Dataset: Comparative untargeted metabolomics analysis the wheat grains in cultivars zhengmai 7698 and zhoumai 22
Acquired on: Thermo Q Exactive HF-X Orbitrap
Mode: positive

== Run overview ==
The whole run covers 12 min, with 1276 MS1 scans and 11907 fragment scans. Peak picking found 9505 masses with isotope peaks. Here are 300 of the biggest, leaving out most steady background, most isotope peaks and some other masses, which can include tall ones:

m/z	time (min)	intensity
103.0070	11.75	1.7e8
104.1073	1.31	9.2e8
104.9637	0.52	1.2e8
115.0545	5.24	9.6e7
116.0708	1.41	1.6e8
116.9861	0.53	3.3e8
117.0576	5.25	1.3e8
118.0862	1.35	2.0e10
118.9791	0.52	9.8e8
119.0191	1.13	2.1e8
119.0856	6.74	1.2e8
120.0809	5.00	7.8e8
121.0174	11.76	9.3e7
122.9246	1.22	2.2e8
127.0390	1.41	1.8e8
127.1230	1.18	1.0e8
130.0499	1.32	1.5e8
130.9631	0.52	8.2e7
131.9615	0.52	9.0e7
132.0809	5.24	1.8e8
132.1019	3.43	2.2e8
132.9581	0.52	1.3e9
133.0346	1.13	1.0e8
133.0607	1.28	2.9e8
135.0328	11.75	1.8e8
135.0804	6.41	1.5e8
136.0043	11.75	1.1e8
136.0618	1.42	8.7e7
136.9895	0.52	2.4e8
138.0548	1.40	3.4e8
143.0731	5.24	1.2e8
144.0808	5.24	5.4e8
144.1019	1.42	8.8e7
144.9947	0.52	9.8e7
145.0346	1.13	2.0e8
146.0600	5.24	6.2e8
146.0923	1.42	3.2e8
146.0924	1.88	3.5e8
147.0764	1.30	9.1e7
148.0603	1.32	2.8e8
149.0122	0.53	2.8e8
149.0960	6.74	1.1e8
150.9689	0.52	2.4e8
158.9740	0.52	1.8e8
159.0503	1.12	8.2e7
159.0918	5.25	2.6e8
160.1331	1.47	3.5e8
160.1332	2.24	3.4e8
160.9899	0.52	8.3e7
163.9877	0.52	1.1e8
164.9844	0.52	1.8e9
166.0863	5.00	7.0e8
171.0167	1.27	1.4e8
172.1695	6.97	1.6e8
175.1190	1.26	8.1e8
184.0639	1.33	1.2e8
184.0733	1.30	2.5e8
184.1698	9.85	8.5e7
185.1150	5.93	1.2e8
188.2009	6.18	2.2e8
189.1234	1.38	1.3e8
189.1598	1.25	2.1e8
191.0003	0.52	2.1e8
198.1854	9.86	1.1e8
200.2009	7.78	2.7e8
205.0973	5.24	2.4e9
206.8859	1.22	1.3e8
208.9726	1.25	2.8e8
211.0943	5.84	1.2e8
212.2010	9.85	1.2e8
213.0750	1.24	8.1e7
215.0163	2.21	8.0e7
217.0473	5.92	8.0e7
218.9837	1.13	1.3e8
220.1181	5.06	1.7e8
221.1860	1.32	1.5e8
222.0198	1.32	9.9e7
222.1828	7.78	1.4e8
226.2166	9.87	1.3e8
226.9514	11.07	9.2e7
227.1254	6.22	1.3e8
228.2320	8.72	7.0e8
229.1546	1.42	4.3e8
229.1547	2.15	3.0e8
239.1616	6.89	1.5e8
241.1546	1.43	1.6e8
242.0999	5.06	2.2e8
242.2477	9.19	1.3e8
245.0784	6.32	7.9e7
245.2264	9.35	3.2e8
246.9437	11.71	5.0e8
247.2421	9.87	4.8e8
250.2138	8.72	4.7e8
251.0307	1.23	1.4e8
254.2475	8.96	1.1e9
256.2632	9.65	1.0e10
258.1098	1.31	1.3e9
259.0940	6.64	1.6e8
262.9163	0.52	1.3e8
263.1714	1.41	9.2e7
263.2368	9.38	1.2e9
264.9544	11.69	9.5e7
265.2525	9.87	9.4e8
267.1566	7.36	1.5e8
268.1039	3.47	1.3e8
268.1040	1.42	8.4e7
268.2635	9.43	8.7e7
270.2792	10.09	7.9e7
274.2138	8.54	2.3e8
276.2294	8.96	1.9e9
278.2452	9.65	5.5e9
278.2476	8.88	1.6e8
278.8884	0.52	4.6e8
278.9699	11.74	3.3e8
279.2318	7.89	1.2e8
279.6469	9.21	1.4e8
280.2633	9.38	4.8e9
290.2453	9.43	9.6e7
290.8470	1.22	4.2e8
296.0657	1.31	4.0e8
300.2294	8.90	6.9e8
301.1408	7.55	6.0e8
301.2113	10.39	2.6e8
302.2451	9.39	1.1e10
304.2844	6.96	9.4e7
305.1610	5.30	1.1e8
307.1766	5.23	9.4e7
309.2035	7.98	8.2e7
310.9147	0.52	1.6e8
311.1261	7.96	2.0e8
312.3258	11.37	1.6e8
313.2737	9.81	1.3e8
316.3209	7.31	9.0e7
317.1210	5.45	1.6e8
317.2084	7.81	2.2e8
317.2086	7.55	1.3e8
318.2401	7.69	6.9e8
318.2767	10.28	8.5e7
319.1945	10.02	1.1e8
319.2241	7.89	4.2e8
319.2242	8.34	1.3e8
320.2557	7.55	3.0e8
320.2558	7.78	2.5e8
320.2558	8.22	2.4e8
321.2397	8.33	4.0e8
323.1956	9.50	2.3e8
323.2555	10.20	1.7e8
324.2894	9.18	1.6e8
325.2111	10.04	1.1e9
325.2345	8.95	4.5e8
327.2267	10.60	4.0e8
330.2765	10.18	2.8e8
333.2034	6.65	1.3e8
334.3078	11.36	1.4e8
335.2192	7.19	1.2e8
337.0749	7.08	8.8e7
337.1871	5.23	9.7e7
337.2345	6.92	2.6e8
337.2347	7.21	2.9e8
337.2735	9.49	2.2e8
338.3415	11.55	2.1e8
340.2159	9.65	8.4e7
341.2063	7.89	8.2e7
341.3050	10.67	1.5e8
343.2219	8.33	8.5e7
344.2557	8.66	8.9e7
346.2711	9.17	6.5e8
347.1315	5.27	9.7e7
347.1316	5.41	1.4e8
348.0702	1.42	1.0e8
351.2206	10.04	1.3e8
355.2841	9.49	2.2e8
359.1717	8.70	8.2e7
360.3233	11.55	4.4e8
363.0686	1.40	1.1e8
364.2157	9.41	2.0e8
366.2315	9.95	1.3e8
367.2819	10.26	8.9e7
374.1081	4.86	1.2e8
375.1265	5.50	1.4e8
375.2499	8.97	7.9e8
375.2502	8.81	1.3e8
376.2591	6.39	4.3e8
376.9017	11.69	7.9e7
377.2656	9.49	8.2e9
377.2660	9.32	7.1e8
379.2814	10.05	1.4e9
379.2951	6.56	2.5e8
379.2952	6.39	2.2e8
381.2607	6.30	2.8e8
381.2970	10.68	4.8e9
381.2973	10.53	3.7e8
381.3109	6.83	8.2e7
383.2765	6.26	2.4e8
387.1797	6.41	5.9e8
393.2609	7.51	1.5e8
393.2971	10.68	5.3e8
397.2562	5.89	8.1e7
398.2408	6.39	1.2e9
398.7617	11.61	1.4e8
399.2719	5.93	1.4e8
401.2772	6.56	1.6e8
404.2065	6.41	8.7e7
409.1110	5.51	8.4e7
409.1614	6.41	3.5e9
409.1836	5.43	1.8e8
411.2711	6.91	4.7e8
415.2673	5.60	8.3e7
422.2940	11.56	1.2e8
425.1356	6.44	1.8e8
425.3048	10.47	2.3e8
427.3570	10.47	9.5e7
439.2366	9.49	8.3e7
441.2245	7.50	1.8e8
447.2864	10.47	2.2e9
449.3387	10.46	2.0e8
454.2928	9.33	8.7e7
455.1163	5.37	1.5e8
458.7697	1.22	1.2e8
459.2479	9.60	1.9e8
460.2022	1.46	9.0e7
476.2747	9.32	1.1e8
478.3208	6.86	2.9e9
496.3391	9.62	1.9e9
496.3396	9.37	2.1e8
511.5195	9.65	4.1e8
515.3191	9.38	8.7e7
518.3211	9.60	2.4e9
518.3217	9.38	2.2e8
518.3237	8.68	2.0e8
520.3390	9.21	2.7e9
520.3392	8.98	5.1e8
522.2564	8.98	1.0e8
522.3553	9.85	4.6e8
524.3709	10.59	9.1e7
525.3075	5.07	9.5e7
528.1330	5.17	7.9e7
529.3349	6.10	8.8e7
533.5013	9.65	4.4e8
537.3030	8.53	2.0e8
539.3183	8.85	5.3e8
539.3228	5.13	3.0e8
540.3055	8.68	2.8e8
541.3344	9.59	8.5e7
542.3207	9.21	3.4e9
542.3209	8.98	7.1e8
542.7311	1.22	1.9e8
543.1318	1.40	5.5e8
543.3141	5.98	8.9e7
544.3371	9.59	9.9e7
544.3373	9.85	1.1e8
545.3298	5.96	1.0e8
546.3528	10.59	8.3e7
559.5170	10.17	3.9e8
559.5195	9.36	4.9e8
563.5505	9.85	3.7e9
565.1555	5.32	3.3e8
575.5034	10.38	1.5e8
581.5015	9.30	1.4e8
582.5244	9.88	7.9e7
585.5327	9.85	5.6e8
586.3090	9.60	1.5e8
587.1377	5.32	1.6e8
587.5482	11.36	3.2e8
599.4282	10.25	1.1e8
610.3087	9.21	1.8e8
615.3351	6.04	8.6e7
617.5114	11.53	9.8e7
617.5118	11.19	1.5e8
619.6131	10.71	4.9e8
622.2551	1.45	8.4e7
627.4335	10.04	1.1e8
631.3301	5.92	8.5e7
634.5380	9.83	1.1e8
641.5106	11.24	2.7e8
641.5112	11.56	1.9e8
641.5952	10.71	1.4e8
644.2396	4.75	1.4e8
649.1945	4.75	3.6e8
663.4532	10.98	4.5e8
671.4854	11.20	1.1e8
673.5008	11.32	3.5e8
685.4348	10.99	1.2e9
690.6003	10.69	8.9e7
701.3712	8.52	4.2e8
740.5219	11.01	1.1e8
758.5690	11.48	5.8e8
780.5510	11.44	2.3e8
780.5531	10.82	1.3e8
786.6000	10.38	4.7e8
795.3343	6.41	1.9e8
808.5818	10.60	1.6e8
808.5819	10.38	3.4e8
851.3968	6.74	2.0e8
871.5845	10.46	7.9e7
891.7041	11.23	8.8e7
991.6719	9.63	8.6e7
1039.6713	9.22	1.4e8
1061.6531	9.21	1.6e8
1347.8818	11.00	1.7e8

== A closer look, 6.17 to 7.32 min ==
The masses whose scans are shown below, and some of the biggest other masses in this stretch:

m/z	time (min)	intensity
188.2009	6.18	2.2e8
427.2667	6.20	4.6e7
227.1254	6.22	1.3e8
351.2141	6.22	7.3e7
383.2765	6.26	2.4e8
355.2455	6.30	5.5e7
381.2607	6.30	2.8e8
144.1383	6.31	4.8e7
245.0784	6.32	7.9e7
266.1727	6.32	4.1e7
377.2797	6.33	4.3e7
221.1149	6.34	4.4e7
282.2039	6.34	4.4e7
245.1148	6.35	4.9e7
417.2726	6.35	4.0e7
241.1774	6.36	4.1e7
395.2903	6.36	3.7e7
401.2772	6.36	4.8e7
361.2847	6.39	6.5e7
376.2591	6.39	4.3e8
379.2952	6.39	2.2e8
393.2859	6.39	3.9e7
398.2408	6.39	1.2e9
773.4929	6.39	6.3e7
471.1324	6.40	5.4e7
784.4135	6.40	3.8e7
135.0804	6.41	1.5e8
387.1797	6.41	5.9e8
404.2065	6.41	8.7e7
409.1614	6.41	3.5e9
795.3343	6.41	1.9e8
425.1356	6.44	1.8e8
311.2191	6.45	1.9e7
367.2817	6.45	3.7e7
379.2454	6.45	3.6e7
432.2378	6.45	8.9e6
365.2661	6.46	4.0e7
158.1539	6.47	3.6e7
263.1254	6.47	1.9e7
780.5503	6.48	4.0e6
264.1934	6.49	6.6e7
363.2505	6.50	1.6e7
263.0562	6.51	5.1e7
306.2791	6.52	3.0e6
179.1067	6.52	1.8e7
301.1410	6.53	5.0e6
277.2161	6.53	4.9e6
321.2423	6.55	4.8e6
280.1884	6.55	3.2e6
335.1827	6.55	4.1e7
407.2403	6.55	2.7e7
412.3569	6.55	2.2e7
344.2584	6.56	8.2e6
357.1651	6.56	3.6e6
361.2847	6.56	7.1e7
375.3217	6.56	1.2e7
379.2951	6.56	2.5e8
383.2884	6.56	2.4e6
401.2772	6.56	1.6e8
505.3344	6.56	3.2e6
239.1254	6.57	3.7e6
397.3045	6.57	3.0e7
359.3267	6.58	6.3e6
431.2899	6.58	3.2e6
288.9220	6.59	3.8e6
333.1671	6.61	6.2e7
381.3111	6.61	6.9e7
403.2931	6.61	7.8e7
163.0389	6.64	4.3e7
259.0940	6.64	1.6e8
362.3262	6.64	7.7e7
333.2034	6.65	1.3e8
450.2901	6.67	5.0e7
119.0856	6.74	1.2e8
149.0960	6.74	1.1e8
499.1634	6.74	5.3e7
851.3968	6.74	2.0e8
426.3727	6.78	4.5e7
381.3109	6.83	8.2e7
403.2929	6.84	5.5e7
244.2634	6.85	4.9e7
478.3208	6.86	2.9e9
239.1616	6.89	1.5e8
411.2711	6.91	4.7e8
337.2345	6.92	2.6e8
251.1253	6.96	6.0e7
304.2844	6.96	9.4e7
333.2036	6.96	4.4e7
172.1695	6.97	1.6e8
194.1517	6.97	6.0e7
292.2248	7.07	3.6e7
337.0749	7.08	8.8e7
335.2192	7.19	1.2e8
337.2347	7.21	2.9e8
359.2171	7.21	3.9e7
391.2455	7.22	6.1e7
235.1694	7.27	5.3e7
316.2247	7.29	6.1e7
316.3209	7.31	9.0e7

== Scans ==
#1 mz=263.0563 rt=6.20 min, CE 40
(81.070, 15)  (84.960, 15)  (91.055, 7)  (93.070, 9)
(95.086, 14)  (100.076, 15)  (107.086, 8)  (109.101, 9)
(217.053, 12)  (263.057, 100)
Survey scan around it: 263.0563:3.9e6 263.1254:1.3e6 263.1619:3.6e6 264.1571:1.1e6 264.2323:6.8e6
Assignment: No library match. No formula scored well. By mass alone: 107.086 C8H11+, 100.076 C5H10NO+, 93.070 C7H9+, 91.055 C7H7+. Possible markers: 91.055 (benzyl or tropylium). The spectrum may be mixed.

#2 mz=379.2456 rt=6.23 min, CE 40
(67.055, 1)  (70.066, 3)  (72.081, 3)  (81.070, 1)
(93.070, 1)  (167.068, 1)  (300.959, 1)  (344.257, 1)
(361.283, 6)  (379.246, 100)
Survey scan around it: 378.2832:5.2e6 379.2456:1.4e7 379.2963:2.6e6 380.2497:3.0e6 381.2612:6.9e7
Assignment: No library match. No formula scored well. By mass alone: 93.070 C7H9+, 81.070 C6H9+, 72.081 C4H10N+, 70.066 C4H8N+, 67.055 C5H7+. Possible markers: 70.066 (proline immonium).

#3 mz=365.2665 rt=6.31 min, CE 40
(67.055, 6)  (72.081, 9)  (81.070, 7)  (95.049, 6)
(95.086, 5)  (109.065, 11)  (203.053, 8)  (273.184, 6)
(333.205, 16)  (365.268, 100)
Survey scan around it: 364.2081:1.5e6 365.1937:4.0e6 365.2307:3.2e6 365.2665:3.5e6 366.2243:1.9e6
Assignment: Best ion formula, uncertain: C20H38NaO4+. May be an in-source fragment. Confidence 0.88. The spectrum may be mixed.
Peak formulas, by exact mass:
- 67.055 C5H7+
- 81.070 C6H9+
- 95.049 C6H7O+
- 95.086 C7H11+
- 109.065 C7H9O+
- 365.268 C20H38NaO4+ precursor

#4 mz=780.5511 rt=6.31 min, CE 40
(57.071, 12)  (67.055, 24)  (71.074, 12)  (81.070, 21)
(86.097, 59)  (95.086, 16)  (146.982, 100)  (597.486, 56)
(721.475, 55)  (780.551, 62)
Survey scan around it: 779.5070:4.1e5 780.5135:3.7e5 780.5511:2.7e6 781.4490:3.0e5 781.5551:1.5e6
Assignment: Likely formula C42H80NO8P ([M+Na]+, ion C42H80NNaO8P+). Confidence 0.87. Likely class: Glycerophospholipids.
Peak formulas, by exact mass:
- 57.071 C4H9+
- 67.055 C5H7+
- 81.070 C6H9+
- 86.097 C5H12N+
- 95.086 C7H11+
- 146.982 C2H5NaO4P+
- 780.551 C42H80NNaO8P+ precursor

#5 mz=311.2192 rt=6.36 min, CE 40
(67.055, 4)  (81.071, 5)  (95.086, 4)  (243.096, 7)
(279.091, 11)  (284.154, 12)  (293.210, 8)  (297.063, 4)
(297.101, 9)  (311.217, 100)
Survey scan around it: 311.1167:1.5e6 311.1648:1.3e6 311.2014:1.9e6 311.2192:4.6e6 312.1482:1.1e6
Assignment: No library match. No formula scored well. Mass differences fit H2O to 293.210. By mass alone: 95.086 C7H11+, 81.071 C6H9+, 67.055 C5H7+. The spectrum may be mixed.

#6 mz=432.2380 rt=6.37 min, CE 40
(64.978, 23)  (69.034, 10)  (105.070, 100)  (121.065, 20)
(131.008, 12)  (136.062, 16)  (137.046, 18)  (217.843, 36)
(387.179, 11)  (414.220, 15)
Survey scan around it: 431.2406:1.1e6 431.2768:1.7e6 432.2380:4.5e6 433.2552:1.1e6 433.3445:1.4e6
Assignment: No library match. No formula scored well. By mass alone: 121.065 C8H9O+, 105.070 C8H9+, 69.034 C4H5O+.

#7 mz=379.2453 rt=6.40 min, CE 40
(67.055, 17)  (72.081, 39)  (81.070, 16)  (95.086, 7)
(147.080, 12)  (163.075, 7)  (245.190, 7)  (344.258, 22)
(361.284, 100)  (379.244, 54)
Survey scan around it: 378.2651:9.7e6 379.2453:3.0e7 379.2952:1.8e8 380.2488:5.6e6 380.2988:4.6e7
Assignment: Composition C20H36NaO5+; not identified further. This scan alone may not settle the call. The spectrum may be mixed.

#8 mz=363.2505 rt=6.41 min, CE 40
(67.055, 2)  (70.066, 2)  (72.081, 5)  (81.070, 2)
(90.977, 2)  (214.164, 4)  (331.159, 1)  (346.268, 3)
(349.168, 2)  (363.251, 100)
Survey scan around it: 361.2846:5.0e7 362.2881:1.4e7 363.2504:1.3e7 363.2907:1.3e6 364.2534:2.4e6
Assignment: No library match. No formula scored well. By mass alone: 81.070 C6H9+, 72.081 C4H10N+, 70.066 C4H8N+, 67.055 C5H7+. Possible markers: 70.066 (proline immonium).

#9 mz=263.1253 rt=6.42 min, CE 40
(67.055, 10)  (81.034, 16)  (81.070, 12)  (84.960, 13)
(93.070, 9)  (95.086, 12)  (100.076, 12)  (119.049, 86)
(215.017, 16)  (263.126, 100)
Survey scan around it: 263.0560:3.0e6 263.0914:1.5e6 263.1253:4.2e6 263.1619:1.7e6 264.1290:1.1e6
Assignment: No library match. No formula scored well. By mass alone: 100.076 C5H10NO+, 95.086 C7H11+, 93.070 C7H9+, 81.070 C6H9+, 81.034 C5H5O+, 67.055 C5H7+. The spectrum may be mixed.

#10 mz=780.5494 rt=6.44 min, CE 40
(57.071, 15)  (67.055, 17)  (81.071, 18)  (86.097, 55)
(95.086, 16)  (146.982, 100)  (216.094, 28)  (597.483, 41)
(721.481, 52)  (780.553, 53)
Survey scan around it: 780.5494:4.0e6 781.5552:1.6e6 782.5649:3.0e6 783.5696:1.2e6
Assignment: Likely formula C42H80NO8P ([M+Na]+, ion C42H80NNaO8P+). Confidence 0.88. Likely class: Glycerophospholipids.
Peak formulas, by exact mass:
- 57.071 C4H9+
- 67.055 C5H7+
- 81.071 C6H9+
- 86.097 C5H12N+
- 95.086 C7H11+
- 146.982 C2H5NaO4P+
- 721.481 C39H71NaO8P+ loss of C3H9N
- 780.553 C42H80NNaO8P+ precursor

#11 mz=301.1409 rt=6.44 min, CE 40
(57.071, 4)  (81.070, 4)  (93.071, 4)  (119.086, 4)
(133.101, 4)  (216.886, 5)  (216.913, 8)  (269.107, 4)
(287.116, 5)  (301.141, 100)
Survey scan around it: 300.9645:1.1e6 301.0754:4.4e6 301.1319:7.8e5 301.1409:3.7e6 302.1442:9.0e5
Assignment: Best ion formula, uncertain: C16H22NaO4+. Confidence 0.59. The spectrum may be mixed.
Peak formulas, by exact mass:
- 57.071 C4H9+
- 81.070 C6H9+
- 93.071 C7H9+
- 119.086 C9H11+ loss of C7H11NaO4
- 133.101 C10H13+ loss of C6H9NaO4
- 301.141 C16H22NaO4+ precursor

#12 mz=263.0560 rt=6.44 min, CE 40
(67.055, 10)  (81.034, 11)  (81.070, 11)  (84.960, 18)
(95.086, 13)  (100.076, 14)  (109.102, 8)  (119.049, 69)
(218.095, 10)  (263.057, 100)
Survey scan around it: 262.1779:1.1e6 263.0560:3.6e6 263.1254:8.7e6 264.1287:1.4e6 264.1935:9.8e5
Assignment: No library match. No formula scored well. By mass alone: 100.076 C5H10NO+, 81.034 C5H5O+, 67.055 C5H7+. The spectrum may be mixed.

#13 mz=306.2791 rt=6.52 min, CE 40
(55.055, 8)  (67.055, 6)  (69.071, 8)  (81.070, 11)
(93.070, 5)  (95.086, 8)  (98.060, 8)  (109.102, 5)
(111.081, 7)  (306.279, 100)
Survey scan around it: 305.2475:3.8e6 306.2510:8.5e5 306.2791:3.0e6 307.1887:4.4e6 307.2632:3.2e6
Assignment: Composition C20H36NO+; not identified further. Confidence 0.94.
Peak formulas, by exact mass:
- 55.055 C4H7+
- 67.055 C5H7+
- 69.071 C5H9+
- 81.070 C6H9+
- 93.070 C7H9+
- 95.086 C7H11+
- 98.060 C5H8NO+
- 109.102 C8H13+ loss of C12H23NO
- 111.081 C7H11O+ loss of C13H25N
- 306.279 C20H36NO+ precursor

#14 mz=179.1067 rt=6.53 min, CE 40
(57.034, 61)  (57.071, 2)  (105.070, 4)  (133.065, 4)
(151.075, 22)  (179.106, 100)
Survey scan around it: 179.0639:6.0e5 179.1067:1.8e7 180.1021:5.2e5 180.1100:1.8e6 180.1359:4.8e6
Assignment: Likely formula C11H14O2 ([M+H]+, ion C11H15O2+). Confidence 0.99.
Peak formulas, by exact mass:
- 57.034 C3H5O+ loss of C8H10O
- 105.070 C8H9+ loss of C3H6O2
- 133.065 C9H9O+ loss of C2H6O
- 151.075 C9H11O2+ loss of C2H4
- 179.106 C11H15O2+ precursor

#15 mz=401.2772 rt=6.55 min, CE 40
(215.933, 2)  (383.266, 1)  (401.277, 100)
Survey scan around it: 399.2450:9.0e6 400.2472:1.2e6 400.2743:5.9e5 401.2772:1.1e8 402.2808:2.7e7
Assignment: Best ion formula, uncertain: C22H38N2NaO3+. Another ion of the same compound would help confirm this.

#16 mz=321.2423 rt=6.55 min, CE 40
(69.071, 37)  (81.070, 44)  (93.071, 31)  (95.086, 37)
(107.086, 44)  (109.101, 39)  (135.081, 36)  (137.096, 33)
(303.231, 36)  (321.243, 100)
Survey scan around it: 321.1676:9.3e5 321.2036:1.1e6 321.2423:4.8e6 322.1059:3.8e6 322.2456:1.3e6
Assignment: Composition C20H33O3+; not identified further. Confidence 1.00.
Peak formulas, by exact mass:
- 69.071 C5H9+
- 81.070 C6H9+
- 93.071 C7H9+
- 95.086 C7H11+
- 107.086 C8H11+
- 109.101 C8H13+
- 135.081 C9H11O+ loss of C11H22O2
- 137.096 C9H13O+ loss of C11H20O2
- 321.243 C20H33O3+ precursor

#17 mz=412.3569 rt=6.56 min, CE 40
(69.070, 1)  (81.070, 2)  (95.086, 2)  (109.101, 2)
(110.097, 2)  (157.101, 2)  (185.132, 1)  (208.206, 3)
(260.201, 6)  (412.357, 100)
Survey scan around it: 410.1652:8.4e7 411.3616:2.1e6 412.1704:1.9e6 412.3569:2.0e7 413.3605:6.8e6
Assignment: Best ion formula, uncertain: C28H46NO+. Confidence 0.63.
Peak formulas, by exact mass:
- 69.070 C5H9+
- 81.070 C6H9+
- 95.086 C7H11+
- 109.101 C8H13+
- 110.097 C7H12N+
- 157.101 C12H13+
- 185.132 C14H17+
- 208.206 C14H26N+
- 260.201 C17H26NO+ loss of C11H20
- 412.357 C28H46NO+ precursor

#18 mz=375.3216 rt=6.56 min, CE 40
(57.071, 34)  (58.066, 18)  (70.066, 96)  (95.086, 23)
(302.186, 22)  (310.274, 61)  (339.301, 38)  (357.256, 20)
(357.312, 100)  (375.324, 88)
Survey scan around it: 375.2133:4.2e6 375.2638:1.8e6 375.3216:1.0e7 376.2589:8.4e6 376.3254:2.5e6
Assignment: Best ion formula, uncertain: C20H43N2O4+. Confidence 0.63.
Peak formulas, by exact mass:
- 57.071 C4H9+
- 58.066 C3H8N+
- 70.066 C4H8N+
- 95.086 C7H11+
- 310.274 C19H36NO2+
- 339.301 C20H39N2O2+ loss of 2 H2O
- 357.312 C20H41N2O3+ loss of H2O
- 375.324 C20H43N2O4+ precursor

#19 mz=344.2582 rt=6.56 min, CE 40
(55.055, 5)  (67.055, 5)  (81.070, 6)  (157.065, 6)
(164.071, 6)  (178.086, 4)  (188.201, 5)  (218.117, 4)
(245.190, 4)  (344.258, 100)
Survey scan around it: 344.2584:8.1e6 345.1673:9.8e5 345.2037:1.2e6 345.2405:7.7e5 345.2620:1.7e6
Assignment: Best ion formula, uncertain: C22H34NO2+. Confidence 0.81.
Peak formulas, by exact mass:
- 55.055 C4H7+
- 67.055 C5H7+
- 81.070 C6H9+
- 157.065 C11H9O+ loss of C11H25NO
- 164.071 C9H10NO2+ loss of C13H24
- 178.086 C10H12NO2+ loss of C12H22
- 188.201 C11H26NO+ loss of C11H8O
- 218.117 C13H16NO2+ loss of C9H18
- 245.190 C17H25O+ loss of C5H9NO
- 344.258 C22H34NO2+ precursor

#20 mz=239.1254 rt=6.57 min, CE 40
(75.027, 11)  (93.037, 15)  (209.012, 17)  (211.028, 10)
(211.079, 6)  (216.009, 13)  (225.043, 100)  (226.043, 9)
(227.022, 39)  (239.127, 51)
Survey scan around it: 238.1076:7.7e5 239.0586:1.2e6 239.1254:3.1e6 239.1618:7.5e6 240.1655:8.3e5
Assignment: Likely siloxane background ion. Confidence 0.95. The spectrum may be mixed.

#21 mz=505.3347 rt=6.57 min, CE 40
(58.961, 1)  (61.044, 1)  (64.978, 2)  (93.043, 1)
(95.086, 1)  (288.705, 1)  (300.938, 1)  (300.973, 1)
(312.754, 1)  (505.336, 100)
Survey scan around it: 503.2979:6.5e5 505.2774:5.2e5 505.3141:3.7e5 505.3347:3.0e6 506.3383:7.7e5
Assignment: Best ion formula, uncertain: C26H49O9+. Another ion of the same compound would help confirm this.

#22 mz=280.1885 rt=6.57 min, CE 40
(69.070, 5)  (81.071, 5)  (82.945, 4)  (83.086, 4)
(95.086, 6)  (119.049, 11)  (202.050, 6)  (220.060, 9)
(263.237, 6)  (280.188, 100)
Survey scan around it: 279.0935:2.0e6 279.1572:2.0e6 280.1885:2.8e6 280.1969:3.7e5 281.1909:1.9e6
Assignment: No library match. No formula scored well. By mass alone: 95.086 C7H11+, 83.086 C6H11+, 81.071 C6H9+, 69.070 C5H9+.

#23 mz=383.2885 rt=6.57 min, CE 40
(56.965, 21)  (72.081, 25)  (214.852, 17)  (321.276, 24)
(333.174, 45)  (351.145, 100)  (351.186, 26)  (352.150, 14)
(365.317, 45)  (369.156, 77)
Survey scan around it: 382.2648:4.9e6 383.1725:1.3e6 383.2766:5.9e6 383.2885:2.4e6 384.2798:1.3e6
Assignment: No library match. No formula scored well. By mass alone: 72.081 C4H10N+. The spectrum may be mixed.

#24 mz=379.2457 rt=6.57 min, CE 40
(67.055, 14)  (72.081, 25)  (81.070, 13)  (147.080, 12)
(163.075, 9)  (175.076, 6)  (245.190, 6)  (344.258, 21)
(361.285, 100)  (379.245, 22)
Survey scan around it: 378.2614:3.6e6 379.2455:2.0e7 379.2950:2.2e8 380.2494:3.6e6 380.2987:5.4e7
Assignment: Best ion formula, uncertain: C20H36NaO5+. Another ion of the same compound would help confirm this. The spectrum may be mixed.

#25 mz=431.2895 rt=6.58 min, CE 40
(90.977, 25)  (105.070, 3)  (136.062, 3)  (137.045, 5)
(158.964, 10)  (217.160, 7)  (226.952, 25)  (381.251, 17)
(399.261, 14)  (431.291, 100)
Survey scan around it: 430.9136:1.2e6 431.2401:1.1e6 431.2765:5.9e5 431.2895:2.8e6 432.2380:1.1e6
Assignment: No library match. No formula scored well. By mass alone: 105.070 C8H9+. The spectrum may be mixed.

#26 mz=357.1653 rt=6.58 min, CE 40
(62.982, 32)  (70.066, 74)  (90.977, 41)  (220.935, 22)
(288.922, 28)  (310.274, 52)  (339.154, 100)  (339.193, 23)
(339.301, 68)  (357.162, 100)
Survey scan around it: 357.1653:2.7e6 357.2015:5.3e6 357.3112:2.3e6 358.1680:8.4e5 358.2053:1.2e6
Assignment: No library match. No formula scored well. By mass alone: 70.066 C4H8N+. Possible markers: 70.066 (proline immonium). The spectrum may be mixed.

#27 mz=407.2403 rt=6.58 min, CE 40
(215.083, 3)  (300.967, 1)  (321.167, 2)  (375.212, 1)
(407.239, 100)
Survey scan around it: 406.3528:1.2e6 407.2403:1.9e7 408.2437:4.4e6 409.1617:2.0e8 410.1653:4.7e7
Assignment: Best ion formula, uncertain: C21H36NaO6+. This scan alone may not settle the call. Confidence 0.82.
Peak formulas, by exact mass:
- 321.167 C16H26NaO5+ loss of C5H10O
- 407.239 C21H36NaO6+ precursor

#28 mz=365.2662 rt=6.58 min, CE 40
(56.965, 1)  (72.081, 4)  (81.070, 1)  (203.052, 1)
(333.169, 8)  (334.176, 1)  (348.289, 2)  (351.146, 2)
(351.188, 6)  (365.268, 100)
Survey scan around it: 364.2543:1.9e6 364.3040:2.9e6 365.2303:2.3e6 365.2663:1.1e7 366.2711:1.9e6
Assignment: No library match. No formula scored well. By mass alone: 81.070 C6H9+, 72.081 C4H10N+.

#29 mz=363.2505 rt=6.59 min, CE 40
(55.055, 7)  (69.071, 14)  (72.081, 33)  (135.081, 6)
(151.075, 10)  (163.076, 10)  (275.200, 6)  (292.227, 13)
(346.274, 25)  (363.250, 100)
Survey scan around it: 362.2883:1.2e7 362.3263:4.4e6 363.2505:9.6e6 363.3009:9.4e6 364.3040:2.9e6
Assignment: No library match. No formula scored well. By mass alone: 135.081 C9H11O+, 72.081 C4H10N+, 69.071 C5H9+, 55.055 C4H7+. The spectrum may be mixed.

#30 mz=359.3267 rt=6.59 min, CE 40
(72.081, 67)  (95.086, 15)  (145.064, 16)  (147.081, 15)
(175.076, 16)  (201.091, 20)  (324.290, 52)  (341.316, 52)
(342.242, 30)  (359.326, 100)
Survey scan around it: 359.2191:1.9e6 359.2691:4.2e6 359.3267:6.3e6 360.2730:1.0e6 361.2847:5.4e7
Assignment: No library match. Ranked ion formulas (unconfirmed): C20H43N2O3+ 0.95. Top candidate: [M+H]+ of C20H42N2O3. If C20H43N2O3+: fragment formulas: 341.316 C20H41N2O2+, 324.290 C20H38NO2+, 147.081 C10H11O+, 95.086 C7H11+, 72.081 C4H10N+. Mass differences fit H2O to 341.316, H2O + NH3 to 324.290. The spectrum may be mixed.

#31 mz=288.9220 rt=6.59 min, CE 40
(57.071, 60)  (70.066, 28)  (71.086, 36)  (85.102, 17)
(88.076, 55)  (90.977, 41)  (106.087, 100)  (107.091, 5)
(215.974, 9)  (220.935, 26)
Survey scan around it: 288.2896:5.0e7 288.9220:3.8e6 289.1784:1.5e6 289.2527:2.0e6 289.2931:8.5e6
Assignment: Likely inorganic or metal-containing ion. This scan alone may not settle the call. Confidence 0.78. The spectrum may be mixed.

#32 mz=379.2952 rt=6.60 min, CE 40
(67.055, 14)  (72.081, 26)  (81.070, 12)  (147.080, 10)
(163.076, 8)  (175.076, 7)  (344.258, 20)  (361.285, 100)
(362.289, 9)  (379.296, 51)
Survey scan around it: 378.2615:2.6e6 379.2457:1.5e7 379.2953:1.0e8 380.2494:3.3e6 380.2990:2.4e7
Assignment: Best ion formula, uncertain: C22H39N2O3+. Confidence 0.78.
Peak formulas, by exact mass:
- 67.055 C5H7+
- 72.081 C4H10N+
- 81.070 C6H9+
- 147.080 C10H11O+
- 163.076 C10H11O2+
- 175.076 C11H11O2+
- 344.258 C22H34NO2+ loss of H2O + NH3
- 361.285 C22H37N2O2+ loss of H2O
- 379.296 C22H39N2O3+ precursor

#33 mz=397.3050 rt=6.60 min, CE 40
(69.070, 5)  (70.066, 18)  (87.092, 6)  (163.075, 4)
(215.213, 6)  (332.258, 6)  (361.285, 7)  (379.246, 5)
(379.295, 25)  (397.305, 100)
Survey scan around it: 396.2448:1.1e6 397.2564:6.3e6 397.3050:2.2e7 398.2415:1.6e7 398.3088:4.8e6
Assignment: Best ion formula, uncertain: C22H41N2O4+. Another ion of the same compound would help confirm this. Confidence 0.75.
Peak formulas, by exact mass:
- 69.070 C5H9+
- 70.066 C4H8N+
- 87.092 C4H11N2+
- 163.075 C10H11O2+
- 215.213 C12H27N2O+ loss of C10H14O3
- 332.258 C21H34NO2+
- 361.285 C22H37N2O2+ loss of 2 H2O
- 379.295 C22H39N2O3+ loss of H2O
- 397.305 C22H41N2O4+ precursor

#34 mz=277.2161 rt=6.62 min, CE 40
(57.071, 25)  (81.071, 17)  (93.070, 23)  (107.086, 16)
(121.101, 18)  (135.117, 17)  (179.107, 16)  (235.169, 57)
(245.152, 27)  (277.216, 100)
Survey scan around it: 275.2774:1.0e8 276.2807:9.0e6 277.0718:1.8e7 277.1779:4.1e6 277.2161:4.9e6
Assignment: Composition C18H29O2+; not identified further. Confidence 1.00.
Peak formulas, by exact mass:
- 57.071 C4H9+
- 81.071 C6H9+ loss of C12H20O2
- 93.070 C7H9+ loss of C11H20O2
- 107.086 C8H11+ loss of C10H18O2
- 121.101 C9H13+ loss of C9H16O2
- 135.117 C10H15+ loss of C8H14O2
- 179.107 C11H15O2+ loss of C7H14
- 235.169 C15H23O2+ loss of C3H6
- 277.216 C18H29O2+ precursor

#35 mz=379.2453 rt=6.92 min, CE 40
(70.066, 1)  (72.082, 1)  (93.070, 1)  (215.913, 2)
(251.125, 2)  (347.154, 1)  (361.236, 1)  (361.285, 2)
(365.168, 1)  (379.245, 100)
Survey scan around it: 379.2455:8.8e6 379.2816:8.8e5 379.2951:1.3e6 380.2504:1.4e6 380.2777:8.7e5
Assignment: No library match. No formula scored well. Mass differences fit H2O to 361.236. By mass alone: 93.070 C7H9+, 72.082 C4H10N+, 70.066 C4H8N+. Possible markers: 70.066 (proline immonium).

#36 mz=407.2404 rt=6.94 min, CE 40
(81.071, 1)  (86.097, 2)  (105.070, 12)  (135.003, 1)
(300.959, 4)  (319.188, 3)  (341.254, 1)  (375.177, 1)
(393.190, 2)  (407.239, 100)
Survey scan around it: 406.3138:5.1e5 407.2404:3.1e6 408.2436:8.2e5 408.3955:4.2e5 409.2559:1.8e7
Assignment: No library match. No formula scored well. By mass alone: 105.070 C8H9+, 86.097 C5H12N+, 81.071 C6H9+. Possible markers: 86.097 (leucine or isoleucine immonium).

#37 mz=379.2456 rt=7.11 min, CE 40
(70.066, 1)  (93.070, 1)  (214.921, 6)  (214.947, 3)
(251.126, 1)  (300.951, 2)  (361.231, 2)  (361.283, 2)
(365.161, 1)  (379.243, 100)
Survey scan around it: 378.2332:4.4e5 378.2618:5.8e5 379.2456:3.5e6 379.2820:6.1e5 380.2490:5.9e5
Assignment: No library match. No formula scored well. By mass alone: 93.070 C7H9+, 70.066 C4H8N+. Possible markers: 70.066 (proline immonium).

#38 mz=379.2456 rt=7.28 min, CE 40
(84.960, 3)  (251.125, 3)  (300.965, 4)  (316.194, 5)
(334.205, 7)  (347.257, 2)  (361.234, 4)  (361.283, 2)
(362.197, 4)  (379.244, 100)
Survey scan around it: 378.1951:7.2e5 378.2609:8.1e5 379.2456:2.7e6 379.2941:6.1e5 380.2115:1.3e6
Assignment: Best ion formula, uncertain: C20H36NaO5+.

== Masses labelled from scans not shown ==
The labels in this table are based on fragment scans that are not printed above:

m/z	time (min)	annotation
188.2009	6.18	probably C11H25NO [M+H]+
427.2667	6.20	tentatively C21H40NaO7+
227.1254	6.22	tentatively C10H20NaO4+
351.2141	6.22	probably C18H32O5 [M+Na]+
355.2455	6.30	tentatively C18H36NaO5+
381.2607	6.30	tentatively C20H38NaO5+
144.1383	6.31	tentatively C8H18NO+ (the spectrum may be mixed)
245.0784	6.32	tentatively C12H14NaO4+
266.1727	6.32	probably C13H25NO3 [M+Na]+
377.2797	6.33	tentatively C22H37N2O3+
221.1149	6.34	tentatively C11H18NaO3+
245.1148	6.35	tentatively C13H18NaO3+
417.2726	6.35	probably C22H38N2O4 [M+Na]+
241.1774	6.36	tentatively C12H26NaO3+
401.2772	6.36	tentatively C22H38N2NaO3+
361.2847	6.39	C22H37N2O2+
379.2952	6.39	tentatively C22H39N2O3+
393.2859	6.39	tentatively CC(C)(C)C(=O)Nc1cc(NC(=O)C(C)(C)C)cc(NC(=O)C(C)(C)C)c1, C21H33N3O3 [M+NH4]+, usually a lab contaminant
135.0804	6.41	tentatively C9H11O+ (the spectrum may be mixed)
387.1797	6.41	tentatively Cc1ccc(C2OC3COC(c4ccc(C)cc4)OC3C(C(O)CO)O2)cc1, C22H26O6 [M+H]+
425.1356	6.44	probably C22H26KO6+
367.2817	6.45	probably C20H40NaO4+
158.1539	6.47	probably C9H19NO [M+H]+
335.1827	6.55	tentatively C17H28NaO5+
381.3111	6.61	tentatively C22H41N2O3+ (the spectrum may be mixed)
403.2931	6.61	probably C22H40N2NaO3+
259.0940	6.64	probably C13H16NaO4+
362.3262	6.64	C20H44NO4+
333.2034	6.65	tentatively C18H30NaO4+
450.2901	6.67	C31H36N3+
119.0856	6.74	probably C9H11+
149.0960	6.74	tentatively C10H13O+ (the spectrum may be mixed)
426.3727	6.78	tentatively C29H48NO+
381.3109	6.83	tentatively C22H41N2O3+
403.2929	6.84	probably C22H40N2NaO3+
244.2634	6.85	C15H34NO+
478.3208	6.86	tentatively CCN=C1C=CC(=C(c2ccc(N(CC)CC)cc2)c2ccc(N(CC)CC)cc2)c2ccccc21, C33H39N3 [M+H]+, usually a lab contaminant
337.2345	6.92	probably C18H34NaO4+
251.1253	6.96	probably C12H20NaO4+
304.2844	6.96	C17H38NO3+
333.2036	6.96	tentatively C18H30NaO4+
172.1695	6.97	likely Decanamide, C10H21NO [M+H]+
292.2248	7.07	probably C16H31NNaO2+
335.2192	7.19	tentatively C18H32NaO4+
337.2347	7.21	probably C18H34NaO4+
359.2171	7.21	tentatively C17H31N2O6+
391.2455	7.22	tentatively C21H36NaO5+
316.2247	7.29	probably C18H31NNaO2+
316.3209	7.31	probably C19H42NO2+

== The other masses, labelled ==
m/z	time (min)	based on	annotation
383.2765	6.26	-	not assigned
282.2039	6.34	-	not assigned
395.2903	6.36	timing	probably [M+H]+ of the molecule that gives 417.2726 (C22H38N2O4)
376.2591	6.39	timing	probably [M+H]+ of the molecule that gives 393.2859 (C21H33N3O3), usually a lab contaminant
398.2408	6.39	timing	probably [M+Na]+ of the molecule that gives 393.2859 (C21H33N3O3), usually a lab contaminant
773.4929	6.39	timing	probably [2M+Na]+ of the molecule that gives 393.2859 (C21H33N3O3), usually a lab contaminant
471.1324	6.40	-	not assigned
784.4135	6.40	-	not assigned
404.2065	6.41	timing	probably [M+NH4]+ of the molecule that gives 387.1797 (C22H26O6)
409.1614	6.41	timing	probably [M+Na]+ of the molecule that gives 387.1797 (C22H26O6)
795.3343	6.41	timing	probably [2M+Na]+ of the molecule that gives 387.1797 (C22H26O6)
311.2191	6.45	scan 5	not assigned
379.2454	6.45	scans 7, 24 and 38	probably C20H36NaO5+ (the spectrum may be mixed)
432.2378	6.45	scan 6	not assigned
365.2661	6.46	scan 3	tentatively C20H38NaO4+ (the spectrum may be mixed)
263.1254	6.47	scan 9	not assigned
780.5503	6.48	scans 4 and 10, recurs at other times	probably C42H80NO8P [M+Na]+ (perhaps background, or a peak's tail)
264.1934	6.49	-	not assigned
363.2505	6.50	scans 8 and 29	not assigned
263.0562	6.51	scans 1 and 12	not assigned
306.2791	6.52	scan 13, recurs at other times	C20H36NO+ (perhaps background, or a peak's tail)
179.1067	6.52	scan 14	probably C11H14O2 [M+H]+
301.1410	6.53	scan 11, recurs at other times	tentatively C16H22NaO4+ (the spectrum may be mixed) (perhaps background, or a peak's tail)
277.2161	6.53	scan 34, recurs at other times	C18H29O2+ (perhaps background, or a peak's tail)
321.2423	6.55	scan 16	C20H33O3+
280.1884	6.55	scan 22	not assigned
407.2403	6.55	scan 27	tentatively C21H36NaO6+
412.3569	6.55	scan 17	tentatively C28H46NO+
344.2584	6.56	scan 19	tentatively C22H34NO2+
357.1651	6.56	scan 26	not assigned
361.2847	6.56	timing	probably [M+H-2H2O]+ of the molecule that gives 397.3045 (tentatively C22H40N2O4)
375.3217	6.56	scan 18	tentatively C20H43N2O4+
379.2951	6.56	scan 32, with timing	probably [M+H-H2O]+ of the molecule that gives 397.3045 (tentatively C22H40N2O4)
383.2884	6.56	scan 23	not assigned
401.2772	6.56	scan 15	tentatively C22H38N2NaO3+
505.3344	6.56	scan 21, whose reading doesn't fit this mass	not assigned
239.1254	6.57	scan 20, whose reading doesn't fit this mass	not assigned
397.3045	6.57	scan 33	tentatively C22H41N2O4+, which with 379.2951 and 361.2847 fits [M+H]+ of C22H40N2O4
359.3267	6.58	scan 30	not assigned
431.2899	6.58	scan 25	not assigned
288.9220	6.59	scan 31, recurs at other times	probably an inorganic or metal-containing ion (perhaps background, or a peak's tail)
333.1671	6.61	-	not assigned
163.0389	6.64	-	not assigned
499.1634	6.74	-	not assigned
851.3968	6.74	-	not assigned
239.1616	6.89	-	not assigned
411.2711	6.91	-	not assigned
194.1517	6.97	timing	probably [M+Na]+ of the molecule that gives 172.1695 (likely Decanamide)
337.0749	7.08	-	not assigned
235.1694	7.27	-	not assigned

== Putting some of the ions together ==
- At 6.35 min, 2 masses probably come from one molecule, C22H38N2O4: 417.2726 [M+Na]+ and 395.2903 [M+H]+.
- At 6.39 min, 4 masses probably come from one molecule, tentatively CC(C)(C)C(=O)Nc1cc(NC(=O)C(C)(C)C)cc(NC(=O)C(C)(C)C)c1 (C21H33N3O3), usually a lab contaminant: 393.2859 [M+NH4]+, 376.2591 [M+H]+, 398.2408 [M+Na]+ and 773.4929 [2M+Na]+.
- At 6.41 min, 4 masses probably come from one molecule, tentatively Cc1ccc(C2OC3COC(c4ccc(C)cc4)OC3C(C(O)CO)O2)cc1 (C22H26O6): 387.1797 [M+H]+, 409.1614 [M+Na]+, 404.2065 [M+NH4]+ and 795.3343 [2M+Na]+.
- At 6.57 min, 3 masses probably come from one molecule, C22H40N2O4: 397.3045 [M+H]+, 379.2951 [M+H-H2O]+ and 361.2847 [M+H-2H2O]+.
- At 6.97 min, 2 masses probably come from one molecule, likely Decanamide (C10H21NO): 172.1695 [M+H]+ and 194.1517 [M+Na]+.